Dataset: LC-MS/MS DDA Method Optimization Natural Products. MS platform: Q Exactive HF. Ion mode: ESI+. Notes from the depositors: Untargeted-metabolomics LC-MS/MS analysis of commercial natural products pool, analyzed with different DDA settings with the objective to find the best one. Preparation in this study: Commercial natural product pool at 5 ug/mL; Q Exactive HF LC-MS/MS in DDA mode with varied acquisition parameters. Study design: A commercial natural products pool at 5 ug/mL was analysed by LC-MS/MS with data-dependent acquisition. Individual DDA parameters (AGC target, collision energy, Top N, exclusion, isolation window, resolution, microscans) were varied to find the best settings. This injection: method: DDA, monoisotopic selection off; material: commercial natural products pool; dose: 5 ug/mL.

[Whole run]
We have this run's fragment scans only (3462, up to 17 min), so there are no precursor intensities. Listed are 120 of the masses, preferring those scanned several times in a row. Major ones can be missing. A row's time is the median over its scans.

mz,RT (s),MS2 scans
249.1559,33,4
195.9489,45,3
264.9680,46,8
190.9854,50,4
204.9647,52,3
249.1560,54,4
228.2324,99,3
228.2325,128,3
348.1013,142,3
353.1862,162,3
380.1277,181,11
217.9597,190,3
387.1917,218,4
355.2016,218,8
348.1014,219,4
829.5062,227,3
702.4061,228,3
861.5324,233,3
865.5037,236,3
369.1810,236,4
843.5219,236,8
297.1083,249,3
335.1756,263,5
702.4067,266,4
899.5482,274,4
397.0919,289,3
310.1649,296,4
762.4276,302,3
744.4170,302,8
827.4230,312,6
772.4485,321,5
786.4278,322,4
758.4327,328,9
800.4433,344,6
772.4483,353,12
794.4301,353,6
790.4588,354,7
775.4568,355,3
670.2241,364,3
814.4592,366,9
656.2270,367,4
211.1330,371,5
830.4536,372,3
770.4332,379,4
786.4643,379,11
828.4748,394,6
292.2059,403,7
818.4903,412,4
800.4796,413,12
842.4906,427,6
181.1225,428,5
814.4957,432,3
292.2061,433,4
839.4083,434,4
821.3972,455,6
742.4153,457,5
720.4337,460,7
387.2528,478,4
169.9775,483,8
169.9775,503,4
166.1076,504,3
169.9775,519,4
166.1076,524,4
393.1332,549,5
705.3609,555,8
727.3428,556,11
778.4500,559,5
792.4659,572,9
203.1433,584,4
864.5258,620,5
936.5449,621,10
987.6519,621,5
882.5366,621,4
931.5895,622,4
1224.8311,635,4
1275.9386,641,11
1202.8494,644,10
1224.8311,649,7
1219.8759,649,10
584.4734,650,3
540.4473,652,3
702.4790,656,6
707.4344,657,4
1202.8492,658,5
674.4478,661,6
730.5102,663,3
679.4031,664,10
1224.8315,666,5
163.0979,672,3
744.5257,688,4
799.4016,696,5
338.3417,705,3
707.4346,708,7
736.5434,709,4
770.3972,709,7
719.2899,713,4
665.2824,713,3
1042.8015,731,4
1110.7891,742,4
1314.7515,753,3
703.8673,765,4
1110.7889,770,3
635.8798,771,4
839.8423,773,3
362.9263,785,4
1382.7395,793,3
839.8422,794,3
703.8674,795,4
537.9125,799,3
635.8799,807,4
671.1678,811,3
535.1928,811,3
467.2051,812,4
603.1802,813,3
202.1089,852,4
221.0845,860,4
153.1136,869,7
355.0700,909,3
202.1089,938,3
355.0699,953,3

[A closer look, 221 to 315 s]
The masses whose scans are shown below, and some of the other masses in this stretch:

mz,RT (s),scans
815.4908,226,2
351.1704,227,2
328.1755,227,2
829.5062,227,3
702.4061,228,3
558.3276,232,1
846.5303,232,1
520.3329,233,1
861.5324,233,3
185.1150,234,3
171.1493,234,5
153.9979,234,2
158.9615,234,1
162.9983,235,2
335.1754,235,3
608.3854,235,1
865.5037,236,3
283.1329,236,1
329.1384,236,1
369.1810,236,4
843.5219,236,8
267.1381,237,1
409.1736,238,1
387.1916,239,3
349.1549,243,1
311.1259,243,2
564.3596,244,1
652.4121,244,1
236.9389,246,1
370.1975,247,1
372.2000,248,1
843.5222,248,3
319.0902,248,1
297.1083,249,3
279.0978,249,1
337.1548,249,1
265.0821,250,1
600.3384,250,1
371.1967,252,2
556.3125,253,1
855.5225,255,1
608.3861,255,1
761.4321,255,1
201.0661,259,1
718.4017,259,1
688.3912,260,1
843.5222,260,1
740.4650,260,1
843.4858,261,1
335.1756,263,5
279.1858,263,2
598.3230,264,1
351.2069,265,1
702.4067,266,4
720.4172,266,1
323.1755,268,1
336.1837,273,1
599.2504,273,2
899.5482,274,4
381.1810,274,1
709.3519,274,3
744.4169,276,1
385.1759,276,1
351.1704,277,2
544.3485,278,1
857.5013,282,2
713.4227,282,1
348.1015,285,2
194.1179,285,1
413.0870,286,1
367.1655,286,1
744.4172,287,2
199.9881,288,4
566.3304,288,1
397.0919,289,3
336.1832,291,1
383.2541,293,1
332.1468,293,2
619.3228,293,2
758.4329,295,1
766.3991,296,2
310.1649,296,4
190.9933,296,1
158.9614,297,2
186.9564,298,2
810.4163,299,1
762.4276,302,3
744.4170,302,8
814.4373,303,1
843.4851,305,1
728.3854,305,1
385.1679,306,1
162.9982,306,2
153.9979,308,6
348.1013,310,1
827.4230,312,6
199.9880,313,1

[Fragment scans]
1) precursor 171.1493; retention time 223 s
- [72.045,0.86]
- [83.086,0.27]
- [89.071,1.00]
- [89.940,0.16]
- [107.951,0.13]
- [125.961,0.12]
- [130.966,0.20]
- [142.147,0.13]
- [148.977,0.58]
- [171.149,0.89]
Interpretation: Tentatively 3-Cyclohexyl-1,1-dimethylurea, CN(C)C(=O)NC1CCCCC1 or a related isomer (C9H18N2O, [M+H]+).
Peak formulas, by exact mass: m/z 72.045 C3H6NO+ (C6H13N lost); m/z 83.086 C6H11+ (C3H8N2O lost); m/z 89.071 C3H9N2O+ (C6H10 lost); m/z 171.149 precursor
Possible structures for C9H18N2O [M+H]+ (probability): 0.47 3-Cyclohexyl-1,1-dimethylurea, CN(C)C(=O)NC1CCCCC1; 0.53 other

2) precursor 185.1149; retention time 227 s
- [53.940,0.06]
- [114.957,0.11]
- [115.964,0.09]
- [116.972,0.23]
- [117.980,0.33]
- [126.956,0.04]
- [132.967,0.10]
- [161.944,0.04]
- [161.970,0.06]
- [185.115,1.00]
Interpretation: Reads as inorganic or metal-containing ion.

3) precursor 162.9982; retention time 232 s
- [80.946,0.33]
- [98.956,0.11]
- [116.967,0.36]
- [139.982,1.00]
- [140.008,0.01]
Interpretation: Reads as inorganic or metal-containing ion.

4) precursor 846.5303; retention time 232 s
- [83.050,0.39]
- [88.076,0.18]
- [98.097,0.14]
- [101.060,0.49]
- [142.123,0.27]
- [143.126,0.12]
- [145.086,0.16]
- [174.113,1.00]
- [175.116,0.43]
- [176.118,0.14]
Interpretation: Ion formula probably C42H76N3O14+. Another ion of the same compound would help confirm this.
Peak formulas, by exact mass: m/z 83.050 C5H7O+; m/z 88.076 C4H10NO+; m/z 98.097 C6H12N+; m/z 101.060 C5H9O2+; m/z 142.123 C8H16NO+; m/z 145.086 C7H13O3+; m/z 174.113 C8H16NO3+

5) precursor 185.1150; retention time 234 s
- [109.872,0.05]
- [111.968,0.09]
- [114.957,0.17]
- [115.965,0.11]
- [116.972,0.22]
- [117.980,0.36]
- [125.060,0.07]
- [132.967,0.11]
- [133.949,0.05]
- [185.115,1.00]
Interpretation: Reads as inorganic or metal-containing ion.

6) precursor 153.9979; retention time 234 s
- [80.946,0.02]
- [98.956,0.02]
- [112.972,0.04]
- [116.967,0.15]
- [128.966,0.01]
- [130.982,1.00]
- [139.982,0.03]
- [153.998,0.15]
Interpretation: Reads as inorganic or metal-containing ion.

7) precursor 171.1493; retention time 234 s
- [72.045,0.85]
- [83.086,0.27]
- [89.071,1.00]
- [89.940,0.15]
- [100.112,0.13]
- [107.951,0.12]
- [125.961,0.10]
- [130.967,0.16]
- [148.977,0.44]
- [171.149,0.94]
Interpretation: Ion C9H19N2O+, likely [M+H]+ of C9H18N2O; structure open.
Peak formulas, by exact mass: m/z 72.045 C3H6NO+ (C6H13N lost); m/z 83.086 C6H11+ (C3H8N2O lost); m/z 89.071 C3H9N2O+ (C6H10 lost); m/z 100.112 C6H14N+ (C3H5NO lost); m/z 171.149 precursor
Possible structures for C9H18N2O [M+H]+ (probability): 0.49 3-Cyclohexyl-1,1-dimethylurea, CN(C)C(=O)NC1CCCCC1; 0.51 other

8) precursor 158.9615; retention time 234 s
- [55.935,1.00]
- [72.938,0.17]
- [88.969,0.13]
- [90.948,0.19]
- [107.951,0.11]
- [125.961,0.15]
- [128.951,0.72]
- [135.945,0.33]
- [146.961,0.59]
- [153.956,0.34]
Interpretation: Reads as salt cluster ion.

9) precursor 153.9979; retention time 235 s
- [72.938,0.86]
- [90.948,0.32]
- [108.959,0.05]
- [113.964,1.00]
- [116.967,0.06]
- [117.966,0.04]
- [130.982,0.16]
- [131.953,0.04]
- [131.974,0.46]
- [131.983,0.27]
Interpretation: Reads as inorganic or metal-containing ion.

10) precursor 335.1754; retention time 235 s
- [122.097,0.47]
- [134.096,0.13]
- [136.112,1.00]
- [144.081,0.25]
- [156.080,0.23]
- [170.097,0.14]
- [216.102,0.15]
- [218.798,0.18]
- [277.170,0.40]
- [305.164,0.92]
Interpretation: Ion formula probably C21H23N2O2+.
Peak formulas, by exact mass: m/z 122.097 C8H12N+; m/z 134.096 C9H12N+; m/z 136.112 C9H14N+; m/z 144.081 C10H10N+; m/z 156.080 C11H10N+; m/z 170.097 C12H12N+; m/z 216.102 C13H14NO2+; m/z 277.170 C19H21N2+ (C2H2O2 lost)
Possible structures for C21H22N2O2 [M+H]+ (probability): 0.26 CC=C1CN2C3CC1C1(C=O)COC(c4c3n(C)c3ccccc43)C21; 0.04 CC=C1CN2C3CC1C1(C=O)C(=O)C4(CC21)c1ccccc1N(C)C34; 0.03 C=CC12C=CCN3CCC4(c5ccccc5N5C4C5(C(=O)OC)C1)C32; 0.67 other

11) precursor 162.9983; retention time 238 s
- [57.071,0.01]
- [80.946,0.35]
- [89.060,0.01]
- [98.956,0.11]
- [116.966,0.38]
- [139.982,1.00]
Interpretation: Reads as inorganic or metal-containing ion.

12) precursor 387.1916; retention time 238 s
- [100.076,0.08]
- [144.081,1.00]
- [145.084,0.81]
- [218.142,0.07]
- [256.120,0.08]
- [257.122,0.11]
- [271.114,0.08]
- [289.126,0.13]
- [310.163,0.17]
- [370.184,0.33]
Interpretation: The ion is C21H27N2O5+. This scan alone may not settle the call.

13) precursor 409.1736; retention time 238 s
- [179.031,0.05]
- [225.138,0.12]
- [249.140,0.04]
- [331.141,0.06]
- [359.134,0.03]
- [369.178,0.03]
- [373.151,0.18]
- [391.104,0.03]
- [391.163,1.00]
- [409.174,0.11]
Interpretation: Ion formula probably C21H26N2NaO5+.
Peak formulas, by exact mass: m/z 179.031 C7H8NaO4+; m/z 225.138 C15H17N2+; m/z 391.163 C21H24N2NaO4+ (H2O lost); m/z 409.174 precursor

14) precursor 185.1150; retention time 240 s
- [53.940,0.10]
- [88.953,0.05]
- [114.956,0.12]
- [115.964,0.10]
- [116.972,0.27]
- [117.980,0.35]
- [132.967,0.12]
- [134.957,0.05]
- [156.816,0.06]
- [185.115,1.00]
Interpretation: Reads as inorganic or metal-containing ion.

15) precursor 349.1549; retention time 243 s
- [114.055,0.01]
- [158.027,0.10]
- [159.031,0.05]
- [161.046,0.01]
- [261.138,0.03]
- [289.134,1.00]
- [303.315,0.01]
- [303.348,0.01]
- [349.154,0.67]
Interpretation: Ion C21H21N2O3+, likely [M+H]+ of C21H20N2O3; structure open.
Peak formulas, by exact mass: m/z 289.134 C19H17N2O+ (C2H4O2 lost); m/z 349.154 precursor
Possible structures for C21H20N2O3 [M+H]+ (probability): 0.06 CCCc1cc2n(c(=O)c1COC(C)=O)Cc1cc3ccccc3nc1-2; 0.05 COC(=O)C12CCC=C3CCC(=O)N(C=Cc4c1[nH]c1ccccc41)C32; 0.03 CCC(OC(C)=O)c1cc2n(c(=O)c1C)Cc1cc3ccccc3nc1-2 (in silico); 0.86 other

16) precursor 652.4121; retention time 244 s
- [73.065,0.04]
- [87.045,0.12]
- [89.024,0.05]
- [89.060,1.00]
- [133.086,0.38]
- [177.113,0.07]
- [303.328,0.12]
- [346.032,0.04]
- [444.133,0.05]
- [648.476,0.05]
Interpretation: [M+NH4]+ of C28H58O15, probably HO-PEG14-OH, OCCOCCOCCOCCOCCOCCOCCOCCOCCOCCOCCOCCOCCOCCO.
Peak formulas, by exact mass: m/z 87.045 C4H7O2+; m/z 89.024 C3H5O3+; m/z 89.060 C4H9O2+ (*CCOCCO); m/z 133.086 C6H13O3+ (*CCOCCOCCO); m/z 177.113 C8H17O4+ (*CCOCCOCCOCCO)
Possible structures for C28H58O15 [M+NH4]+ (probability): 0.84 HO-PEG14-OH, OCCOCCOCCOCCOCCOCCOCCOCCOCCOCCOCCOCCOCCOCCO; 0.16 other

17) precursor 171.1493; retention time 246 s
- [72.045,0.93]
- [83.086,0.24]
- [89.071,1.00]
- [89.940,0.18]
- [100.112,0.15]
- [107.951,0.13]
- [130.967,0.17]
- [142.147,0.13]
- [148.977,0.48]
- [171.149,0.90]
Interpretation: Ion C9H19N2O+, likely [M+H]+ of C9H18N2O; structure open.
Peak formulas, by exact mass: m/z 72.045 C3H6NO+ (C6H13N lost); m/z 83.086 C6H11+ (C3H8N2O lost); m/z 89.071 C3H9N2O+ (C6H10 lost); m/z 100.112 C6H14N+ (C3H5NO lost); m/z 171.149 precursor
Possible structures for C9H18N2O [M+H]+ (probability): 0.49 3-Cyclohexyl-1,1-dimethylurea, CN(C)C(=O)NC1CCCCC1; 0.51 other

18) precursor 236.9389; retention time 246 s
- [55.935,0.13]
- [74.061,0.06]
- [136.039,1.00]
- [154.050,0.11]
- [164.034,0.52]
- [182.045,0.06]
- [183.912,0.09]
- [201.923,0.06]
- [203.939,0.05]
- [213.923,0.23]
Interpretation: Reads as inorganic or metal-containing ion. This scan alone may not settle the call.

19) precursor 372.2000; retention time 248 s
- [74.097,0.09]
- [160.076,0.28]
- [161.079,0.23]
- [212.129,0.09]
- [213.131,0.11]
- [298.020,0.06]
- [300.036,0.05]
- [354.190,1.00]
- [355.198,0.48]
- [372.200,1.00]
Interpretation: Ion formula probably C21H27N2O4+. What was isolated is the M+1 isotope of that ion.

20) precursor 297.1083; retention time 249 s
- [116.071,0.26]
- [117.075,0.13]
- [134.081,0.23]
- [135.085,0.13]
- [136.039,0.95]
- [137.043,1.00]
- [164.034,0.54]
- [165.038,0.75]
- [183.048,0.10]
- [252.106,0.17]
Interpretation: The ion is C13H17N2O6+.

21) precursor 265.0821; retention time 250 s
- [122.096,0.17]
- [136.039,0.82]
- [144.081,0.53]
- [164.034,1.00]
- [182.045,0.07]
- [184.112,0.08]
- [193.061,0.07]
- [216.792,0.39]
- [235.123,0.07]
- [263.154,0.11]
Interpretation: Ion formula probably C12H13N2O5+.
Peak formulas, by exact mass: m/z 136.039 C7H6NO2+; m/z 144.081 C10H10N+; m/z 164.034 C8H6NO3+; m/z 182.045 C8H8NO4+ (C4H5NO lost); m/z 193.061 C9H9N2O3+ (C3H4O2 lost)

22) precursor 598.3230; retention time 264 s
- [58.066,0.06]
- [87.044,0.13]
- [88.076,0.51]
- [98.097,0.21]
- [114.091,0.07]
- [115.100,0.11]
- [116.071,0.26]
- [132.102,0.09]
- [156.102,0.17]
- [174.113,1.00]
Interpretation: Tentatively COC1C(OC(C)=O)CC(=O)OC(C)CC=CC=CC(=O)C(C)CC(CC=O)C1OC1OC(C)C(O)C(N(C)C)C1O or a related isomer (C30H47NO11, [M+H]+).
Peak formulas, by exact mass: m/z 58.066 C3H8N+; m/z 87.044 C4H7O2+; m/z 88.076 C4H10NO+; m/z 98.097 C6H12N+; m/z 114.091 C6H12NO+; m/z 116.071 C5H10NO2+; m/z 132.102 C6H14NO2+; m/z 156.102 C8H14NO2+; m/z 174.113 C8H16NO3+
Possible structures for C30H47NO11 [M+H]+ (probability): 0.41 COC1C(OC(C)=O)CC(=O)OC(C)CC=CC=CC(=O)C(C)CC(CC=O)C1OC1OC(C)C(O)C(N(C)C)C1O; 0.59 other

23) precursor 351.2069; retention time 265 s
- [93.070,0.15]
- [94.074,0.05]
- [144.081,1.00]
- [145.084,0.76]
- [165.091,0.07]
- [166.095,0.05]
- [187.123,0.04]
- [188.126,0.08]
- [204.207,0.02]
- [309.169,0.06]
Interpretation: Ion formula probably C22H27N2O2+.
Peak formulas, by exact mass: m/z 93.070 C7H9+; m/z 144.081 C10H10N+; m/z 165.091 C10H13O2+; m/z 187.123 C12H15N2+

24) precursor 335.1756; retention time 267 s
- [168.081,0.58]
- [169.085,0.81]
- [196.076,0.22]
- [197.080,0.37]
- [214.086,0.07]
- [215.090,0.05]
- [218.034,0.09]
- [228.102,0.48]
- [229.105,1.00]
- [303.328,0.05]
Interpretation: The ion is C21H23N2O2+. Much of the strong signal is not assigned to this ion.

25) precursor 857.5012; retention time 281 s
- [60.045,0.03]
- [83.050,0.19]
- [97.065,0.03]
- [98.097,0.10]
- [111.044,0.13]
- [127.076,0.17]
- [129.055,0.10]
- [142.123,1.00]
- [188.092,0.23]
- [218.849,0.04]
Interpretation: Ion formula probably C43H73N2O15+.
Peak formulas, by exact mass: m/z 83.050 C5H7O+; m/z 98.097 C6H12N+; m/z 111.044 C6H7O2+; m/z 127.076 C7H11O2+; m/z 129.055 C6H9O3+; m/z 142.123 C8H16NO+; m/z 188.092 C8H14NO4+

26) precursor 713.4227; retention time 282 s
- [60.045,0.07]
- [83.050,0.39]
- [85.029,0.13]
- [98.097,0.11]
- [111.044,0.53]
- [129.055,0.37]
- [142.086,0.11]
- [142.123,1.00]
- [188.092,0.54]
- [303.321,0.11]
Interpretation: Ion formula probably C36H61N2O12+.
Peak formulas, by exact mass: m/z 60.045 C2H6NO+; m/z 83.050 C5H7O+; m/z 85.029 C4H5O2+; m/z 98.097 C6H12N+; m/z 111.044 C6H7O2+; m/z 129.055 C6H9O3+; m/z 142.086 C7H12NO2+; m/z 142.123 C8H16NO+; m/z 188.092 C8H14NO4+

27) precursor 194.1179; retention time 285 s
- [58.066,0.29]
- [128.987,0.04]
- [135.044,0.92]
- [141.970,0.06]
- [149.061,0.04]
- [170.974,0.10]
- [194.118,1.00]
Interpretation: Tentatively (4-carboxyphenyl)methyl-trimethylazanium, C[N+](C)(C)Cc1ccc(C(=O)O)cc1 (C11H16NO2, [M]+).
Peak formulas, by exact mass: m/z 58.066 C3H8N+; m/z 135.044 C8H7O2+ (C3H9N lost); m/z 149.061 C9H9O2+ (C2H7N lost); m/z 194.118 precursor
Possible structures for C11H16NO2 [M]+ (probability): 0.56 (4-carboxyphenyl)methyl-trimethylazanium, C[N+](C)(C)Cc1ccc(C(=O)O)cc1; 0.06 (3-carboxyphenyl)methyl-trimethylazanium, C[N+](C)(C)Cc1cccc(C(=O)O)c1; 0.38 other

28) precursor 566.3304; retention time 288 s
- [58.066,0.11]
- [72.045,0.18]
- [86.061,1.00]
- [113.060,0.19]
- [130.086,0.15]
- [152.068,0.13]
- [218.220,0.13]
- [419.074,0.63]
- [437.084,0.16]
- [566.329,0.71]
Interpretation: Ion C28H49NNaO9+, likely [M+Na]+ of C28H49NO9; structure open.
Peak formulas, by exact mass: m/z 58.066 C3H8N+; m/z 72.045 C3H6NO+; m/z 86.061 C4H8NO+; m/z 113.060 C6H9O2+; m/z 130.086 C6H12NO2+; m/z 152.068 C6H11NNaO2+; m/z 566.329 precursor

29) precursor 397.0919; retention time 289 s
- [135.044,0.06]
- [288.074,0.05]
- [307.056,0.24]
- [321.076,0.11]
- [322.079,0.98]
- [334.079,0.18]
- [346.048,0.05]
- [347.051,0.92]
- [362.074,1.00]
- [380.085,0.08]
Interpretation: The ion is C21H17O8+. This scan alone may not settle the call. Much of the strong signal is not assigned to this ion.

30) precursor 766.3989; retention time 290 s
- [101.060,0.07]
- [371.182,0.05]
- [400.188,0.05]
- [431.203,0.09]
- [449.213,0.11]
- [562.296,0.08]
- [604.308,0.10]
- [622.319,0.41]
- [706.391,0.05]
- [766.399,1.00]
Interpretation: Tentatively COC1C(OC(C)=O)CC(=O)OC(C)CC=CC=CC(O)C(C)CC(CC=O)C1OC1OC(C)C(OC2CC(C)(O)C(O)C(C)O2)C(N(C)C)C1O or a related isomer (C37H61NO14, [M+Na]+).
Peak formulas, by exact mass: m/z 101.060 C5H9O2+; m/z 622.319 C30H49NNaO11+; m/z 706.391 C36H59NaO12+•; m/z 766.399 precursor
Possible structures for C37H61NO14 [M+Na]+ (probability): 0.43 COC1C(OC(C)=O)CC(=O)OC(C)CC=CC=CC(O)C(C)CC(CC=O)C1OC1OC(C)C(OC2CC(C)(O)C(O)C(C)O2)C(N(C)C)C1O; 0.16 COC1C(O)CC(=O)OC(C)CC=CC=CC(OC(C)=O)C(C)CC(CC=O)C1OC1OC(C)C(OC2CC(C)(O)C(O)C(C)O2)C(N(C)C)C1O; 0.03 COC1C(OC(C)=O)CC(=O)OC(C)CC=CC=CC(O)C(C)CC(C(C)=O)C1OC1OC(C)C(OC2CC(C)(O)C(O)C(C)O2)C(N(C)C)C1O; 0.38 other

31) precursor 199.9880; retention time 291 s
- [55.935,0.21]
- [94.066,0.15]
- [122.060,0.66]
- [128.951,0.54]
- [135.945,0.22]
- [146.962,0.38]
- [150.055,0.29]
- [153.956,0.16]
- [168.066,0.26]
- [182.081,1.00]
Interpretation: Probably not a sample metabolite as such: iron adduct ion, FeC5H8N2O3+.

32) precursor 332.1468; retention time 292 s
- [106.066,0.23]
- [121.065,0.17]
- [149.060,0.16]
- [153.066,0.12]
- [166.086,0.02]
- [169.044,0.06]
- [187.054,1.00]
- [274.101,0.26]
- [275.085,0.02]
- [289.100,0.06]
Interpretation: The ion is C16H23NNaO5+. Another ion of the same compound would help confirm this. Much of the strong signal is not assigned to this ion.

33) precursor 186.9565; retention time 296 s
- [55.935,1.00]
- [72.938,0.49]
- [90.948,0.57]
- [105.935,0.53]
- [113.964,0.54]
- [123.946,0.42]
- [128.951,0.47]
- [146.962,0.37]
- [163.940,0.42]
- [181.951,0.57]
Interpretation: Reads as inorganic or metal-containing ion.

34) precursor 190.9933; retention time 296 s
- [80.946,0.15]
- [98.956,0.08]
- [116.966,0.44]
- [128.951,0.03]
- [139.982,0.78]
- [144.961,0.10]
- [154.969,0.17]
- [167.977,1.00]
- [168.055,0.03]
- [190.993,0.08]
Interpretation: Reads as inorganic or metal-containing ion.

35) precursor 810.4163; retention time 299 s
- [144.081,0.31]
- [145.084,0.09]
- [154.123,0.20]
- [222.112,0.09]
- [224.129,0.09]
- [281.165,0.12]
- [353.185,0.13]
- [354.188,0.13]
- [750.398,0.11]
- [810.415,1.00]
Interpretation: Tentatively Leurosine, CCC12CN3CCc4c([nH]c5ccccc45)C(C(=O)OC)(c4cc5c(cc4OC)N(C)C4C(O)(C(=O)OC)C(OC(C)=O)C6(CC)C=CCN7CCC54C76)CC(C3)C1O2 or a related isomer (C46H56N4O9, [M+H]+). What was isolated is the M+1 isotope of that ion.

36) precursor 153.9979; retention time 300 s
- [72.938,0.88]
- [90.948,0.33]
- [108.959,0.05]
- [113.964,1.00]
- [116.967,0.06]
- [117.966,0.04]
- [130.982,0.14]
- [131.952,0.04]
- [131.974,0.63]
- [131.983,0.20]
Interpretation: Reads as inorganic or metal-containing ion.

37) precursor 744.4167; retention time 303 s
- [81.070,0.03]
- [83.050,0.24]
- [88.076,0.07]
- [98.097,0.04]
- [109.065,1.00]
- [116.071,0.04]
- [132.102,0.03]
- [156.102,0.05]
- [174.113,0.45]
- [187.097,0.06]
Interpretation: Tentatively Leucomycin A9, COC1C(O)CC(=O)OC(C)CC=CC=CC(O)C(C)CC(CC=O)C1OC1OC(C)C(OC2CC(C)(O)C(OC(C)=O)C(C)O2)C(N(C)C)C1O (C37H61NO14, [M+H]+). Class: Organooxygen compounds.
Peak formulas, by exact mass: m/z 83.050 C5H7O+; m/z 88.076 C4H10NO+; m/z 109.065 C7H9O+; m/z 156.102 C8H14NO2+; m/z 174.113 C8H16NO3+; m/z 187.097 C9H15O4+
Possible structures for C37H61NO14 [M+H]+ (probability): 0.69 Leucomycin A9, COC1C(O)CC(=O)OC(C)CC=CC=CC(O)C(C)CC(CC=O)C1OC1OC(C)C(OC2CC(C)(O)C(OC(C)=O)C(C)O2)C(N(C)C)C1O; 0.04 COC1C(OC(C)=O)CC(=O)OC(C)CC=CC=CC(O)C(C)CC(CC=O)C1OC1OC(C)C(OC2CC(C)(O)C(O)C(C)O2)C(N(C)C)C1O; 0.27 other

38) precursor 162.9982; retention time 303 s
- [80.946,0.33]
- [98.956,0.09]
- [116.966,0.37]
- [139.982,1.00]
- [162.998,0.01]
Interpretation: Reads as inorganic or metal-containing ion.

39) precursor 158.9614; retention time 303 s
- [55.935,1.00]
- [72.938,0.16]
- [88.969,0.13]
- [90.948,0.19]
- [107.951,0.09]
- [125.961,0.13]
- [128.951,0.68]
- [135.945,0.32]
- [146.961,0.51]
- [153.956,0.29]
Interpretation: Reads as salt cluster ion.

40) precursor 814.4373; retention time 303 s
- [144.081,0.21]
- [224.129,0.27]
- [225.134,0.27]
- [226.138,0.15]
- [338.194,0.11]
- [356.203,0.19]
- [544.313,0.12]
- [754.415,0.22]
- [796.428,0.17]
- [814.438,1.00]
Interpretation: Neutral losses: H2O to 796.428. By mass alone: 144.081 C10H10N+.

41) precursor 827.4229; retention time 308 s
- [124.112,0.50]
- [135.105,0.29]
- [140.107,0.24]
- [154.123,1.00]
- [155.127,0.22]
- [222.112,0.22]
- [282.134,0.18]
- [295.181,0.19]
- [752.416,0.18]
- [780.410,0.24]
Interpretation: Ion C46H59N4O10+, likely [M+H]+ of C46H58N4O10; structure open.
Peak formulas, by exact mass: m/z 124.112 C8H14N+; m/z 135.105 C9H13N+•; m/z 140.107 C8H14NO+; m/z 154.123 C9H16NO+; m/z 222.112 C12H16NO3+; m/z 282.134 C14H20NO5+; m/z 295.181 C19H23N2O+; m/z 780.410 C45H56N4O8+•
Possible structures for C46H58N4O10 [M+H]+ (probability): 0.12 CCC1(O)CC2CN(CCc3c([nH]c4ccccc34)C(C(=O)OC)(c3cc4c(cc3OC)N(C)C3C(O)(C(=O)OC)C(OC(C)=O)C5(CC)C=CC[N+]6([O-])CCC43C56)C2)C1; 0.04 CCC1(O)CC2CN(CCc3c([nH]c4ccccc34)C(C(=O)OC)(c3cc4c(cc3OC)N(C)C3(O)C(O)(C(=O)OC)C(OC(C)=O)C5(CC)C=CCN6CCC43C65)C2)C1; 0.03 CCC1(O)CC2CN(CCc3c([nH]c4ccccc34)C(C(=O)OC)(c3c(OC)cc4c(c3O)C35CCN6CC=CC(CC)(C(OC(C)=O)C(O)(C(=O)OC)C3N4C)C65)C2)C1; 0.03 CCC1(O)CC2CC(C(=O)OC)(c3cc4c(cc3OC)N(C)C3C(O)(C(=O)OC)C(OC(C)=O)C5(CC)C=CCN6CCC43C65)c3[nH]c4ccccc4c3CC[N+]([O-])(C2)C1; 0.78 other

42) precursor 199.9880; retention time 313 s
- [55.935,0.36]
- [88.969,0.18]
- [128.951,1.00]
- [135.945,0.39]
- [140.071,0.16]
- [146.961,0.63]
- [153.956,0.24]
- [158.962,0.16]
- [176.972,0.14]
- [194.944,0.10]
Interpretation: Reads as inorganic or metal-containing ion.

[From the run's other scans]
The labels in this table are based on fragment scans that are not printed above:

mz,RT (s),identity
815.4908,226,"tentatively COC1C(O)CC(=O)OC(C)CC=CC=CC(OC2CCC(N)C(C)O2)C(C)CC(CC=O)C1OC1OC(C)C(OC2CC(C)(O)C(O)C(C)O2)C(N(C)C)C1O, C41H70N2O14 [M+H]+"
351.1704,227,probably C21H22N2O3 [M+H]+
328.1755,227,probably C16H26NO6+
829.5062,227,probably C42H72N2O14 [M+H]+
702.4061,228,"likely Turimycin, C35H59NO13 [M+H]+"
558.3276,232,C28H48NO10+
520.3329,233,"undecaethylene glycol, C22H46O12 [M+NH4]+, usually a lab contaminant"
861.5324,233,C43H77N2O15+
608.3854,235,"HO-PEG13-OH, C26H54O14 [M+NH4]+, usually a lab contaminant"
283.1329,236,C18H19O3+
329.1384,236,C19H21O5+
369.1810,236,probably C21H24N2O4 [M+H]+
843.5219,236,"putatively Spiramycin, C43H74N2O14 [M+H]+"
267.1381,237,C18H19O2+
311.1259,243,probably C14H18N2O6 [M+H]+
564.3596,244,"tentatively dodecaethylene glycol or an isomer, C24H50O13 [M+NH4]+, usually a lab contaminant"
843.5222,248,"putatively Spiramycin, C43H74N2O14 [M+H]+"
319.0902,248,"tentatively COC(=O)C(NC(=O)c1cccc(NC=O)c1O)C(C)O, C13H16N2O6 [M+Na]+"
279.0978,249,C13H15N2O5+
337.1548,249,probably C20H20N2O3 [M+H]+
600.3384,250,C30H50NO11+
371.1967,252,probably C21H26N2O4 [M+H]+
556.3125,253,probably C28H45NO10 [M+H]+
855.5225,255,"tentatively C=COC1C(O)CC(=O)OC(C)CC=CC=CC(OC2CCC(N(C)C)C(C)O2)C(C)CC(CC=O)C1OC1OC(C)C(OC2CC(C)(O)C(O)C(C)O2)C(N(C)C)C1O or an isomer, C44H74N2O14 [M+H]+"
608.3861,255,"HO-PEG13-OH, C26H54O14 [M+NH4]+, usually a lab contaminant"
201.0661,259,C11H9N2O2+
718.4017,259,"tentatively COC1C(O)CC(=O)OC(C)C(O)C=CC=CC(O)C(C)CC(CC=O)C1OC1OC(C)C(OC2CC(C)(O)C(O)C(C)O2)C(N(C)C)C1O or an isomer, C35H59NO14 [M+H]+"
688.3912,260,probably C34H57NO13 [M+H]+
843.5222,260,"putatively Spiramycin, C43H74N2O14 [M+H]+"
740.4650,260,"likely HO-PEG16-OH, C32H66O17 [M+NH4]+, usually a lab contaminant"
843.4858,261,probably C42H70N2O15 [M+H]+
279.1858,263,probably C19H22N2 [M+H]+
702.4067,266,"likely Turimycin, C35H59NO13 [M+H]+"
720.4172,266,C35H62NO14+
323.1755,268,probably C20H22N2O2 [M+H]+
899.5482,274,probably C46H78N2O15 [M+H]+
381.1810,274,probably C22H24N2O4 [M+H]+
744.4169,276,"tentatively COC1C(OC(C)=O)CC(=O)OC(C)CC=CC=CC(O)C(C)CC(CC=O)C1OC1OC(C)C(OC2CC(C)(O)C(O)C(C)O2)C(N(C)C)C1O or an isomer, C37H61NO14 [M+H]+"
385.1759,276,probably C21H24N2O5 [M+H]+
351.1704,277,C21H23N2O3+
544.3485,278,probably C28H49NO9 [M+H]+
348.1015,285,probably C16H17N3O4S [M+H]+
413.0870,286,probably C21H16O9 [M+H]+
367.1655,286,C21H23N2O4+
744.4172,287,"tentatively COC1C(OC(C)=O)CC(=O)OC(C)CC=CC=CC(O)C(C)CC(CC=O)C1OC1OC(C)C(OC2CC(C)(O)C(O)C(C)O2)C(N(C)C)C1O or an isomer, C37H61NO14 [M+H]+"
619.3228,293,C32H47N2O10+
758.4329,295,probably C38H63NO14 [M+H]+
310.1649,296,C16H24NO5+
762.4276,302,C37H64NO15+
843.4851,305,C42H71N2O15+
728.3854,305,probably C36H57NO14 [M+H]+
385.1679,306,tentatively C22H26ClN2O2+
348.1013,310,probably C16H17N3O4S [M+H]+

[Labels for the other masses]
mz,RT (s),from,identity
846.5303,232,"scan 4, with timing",probably [M+NH4]+ of the molecule that gives 829.5062 (C42H72N2O14)
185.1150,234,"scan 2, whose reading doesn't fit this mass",unknown
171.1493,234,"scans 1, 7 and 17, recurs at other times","tentatively 3-Cyclohexyl-1,1-dimethylurea or an isomer, C9H18N2O [M+H]+ (perhaps background, or a peak's tail)"
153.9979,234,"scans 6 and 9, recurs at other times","probably an inorganic or metal-containing ion (perhaps background, or a peak's tail)"
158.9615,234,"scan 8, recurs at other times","probably a salt cluster ion (perhaps background, or a peak's tail)"
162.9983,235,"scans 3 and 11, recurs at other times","probably an inorganic or metal-containing ion (perhaps background, or a peak's tail)"
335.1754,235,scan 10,tentatively C21H23N2O2+
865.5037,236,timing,probably [M+Na]+ of the molecule that gives 843.5219 (putatively Spiramycin)
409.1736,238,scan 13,tentatively C21H26N2NaO5+
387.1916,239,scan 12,probably C21H27N2O5+
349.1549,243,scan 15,probably C21H20N2O3 [M+H]+
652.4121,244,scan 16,"likely HO-PEG14-OH, C28H58O15 [M+NH4]+, usually a lab contaminant"
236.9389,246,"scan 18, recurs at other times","probably an inorganic or metal-containing ion (perhaps background, or a peak's tail)"
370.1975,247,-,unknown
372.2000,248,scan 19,perhaps an isotope peak of C21H27N2O4+
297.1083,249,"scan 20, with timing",probably [M+H]+ of the molecule that gives 319.0902 (tentatively COC(=O)C(NC(=O)c1cccc(NC=O)c1O)C(C)O)
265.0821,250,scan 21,tentatively C12H13N2O5+
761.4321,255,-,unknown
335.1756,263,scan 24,probably C21H23N2O2+ (the spectrum may be mixed)
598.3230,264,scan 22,"tentatively COC1C(OC(C)=O)CC(=O)OC(C)CC=CC=CC(=O)C(C)CC(CC=O)C1OC1OC(C)C(O)C(N(C)C)C1O or an isomer, C30H47NO11 [M+H]+"
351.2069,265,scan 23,tentatively C22H27N2O2+
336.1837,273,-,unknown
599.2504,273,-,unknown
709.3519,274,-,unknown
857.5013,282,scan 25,tentatively C43H73N2O15+
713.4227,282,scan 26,tentatively C36H61N2O12+
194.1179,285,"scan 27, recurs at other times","tentatively (4-carboxyphenyl)methyl-trimethylazanium, C11H16NO2 [M]+, usually a lab contaminant (perhaps background, or a peak's tail)"
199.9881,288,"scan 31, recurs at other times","probably an iron adduct ion (perhaps background, or a peak's tail)"
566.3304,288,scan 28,probably C28H49NO9 [M+Na]+
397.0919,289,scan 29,probably C21H17O8+ (the spectrum may be mixed)
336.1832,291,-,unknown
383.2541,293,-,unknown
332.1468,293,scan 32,probably C16H23NNaO5+ (the spectrum may be mixed)
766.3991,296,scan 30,"tentatively COC1C(OC(C)=O)CC(=O)OC(C)CC=CC=CC(O)C(C)CC(CC=O)C1OC1OC(C)C(OC2CC(C)(O)C(O)C(C)O2)C(N(C)C)C1O or an isomer, C37H61NO14 [M+Na]+"
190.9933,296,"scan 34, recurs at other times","probably an inorganic or metal-containing ion (perhaps background, or a peak's tail)"
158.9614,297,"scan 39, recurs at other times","probably a salt cluster ion (perhaps background, or a peak's tail)"
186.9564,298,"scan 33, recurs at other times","probably an inorganic or metal-containing ion (perhaps background, or a peak's tail)"
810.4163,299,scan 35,perhaps an isotope peak of C46H57N4O9+
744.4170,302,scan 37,"tentatively Leucomycin A9, C37H61NO14 [M+H]+"
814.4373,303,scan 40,unknown
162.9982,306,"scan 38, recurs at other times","probably an inorganic or metal-containing ion (perhaps background, or a peak's tail)"
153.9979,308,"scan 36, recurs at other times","probably an inorganic or metal-containing ion (perhaps background, or a peak's tail)"
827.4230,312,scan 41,probably C46H58N4O10 [M+H]+
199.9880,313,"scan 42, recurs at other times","probably an inorganic or metal-containing ion (perhaps background, or a peak's tail)"

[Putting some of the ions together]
- At 227 s, 2 masses probably come from one molecule, C42H72N2O14: 829.5062 [M+H]+ and 846.5303 [M+NH4]+.
- At 236 s, 2 masses probably come from one molecule, putatively Spiramycin (C43H74N2O14): 843.5219 [M+H]+ and 865.5037 [M+Na]+.
- At 248 s, 2 masses probably come from one molecule, tentatively COC(=O)C(NC(=O)c1cccc(NC=O)c1O)C(C)O (C13H16N2O6): 319.0902 [M+Na]+ and 297.1083 [M+H]+.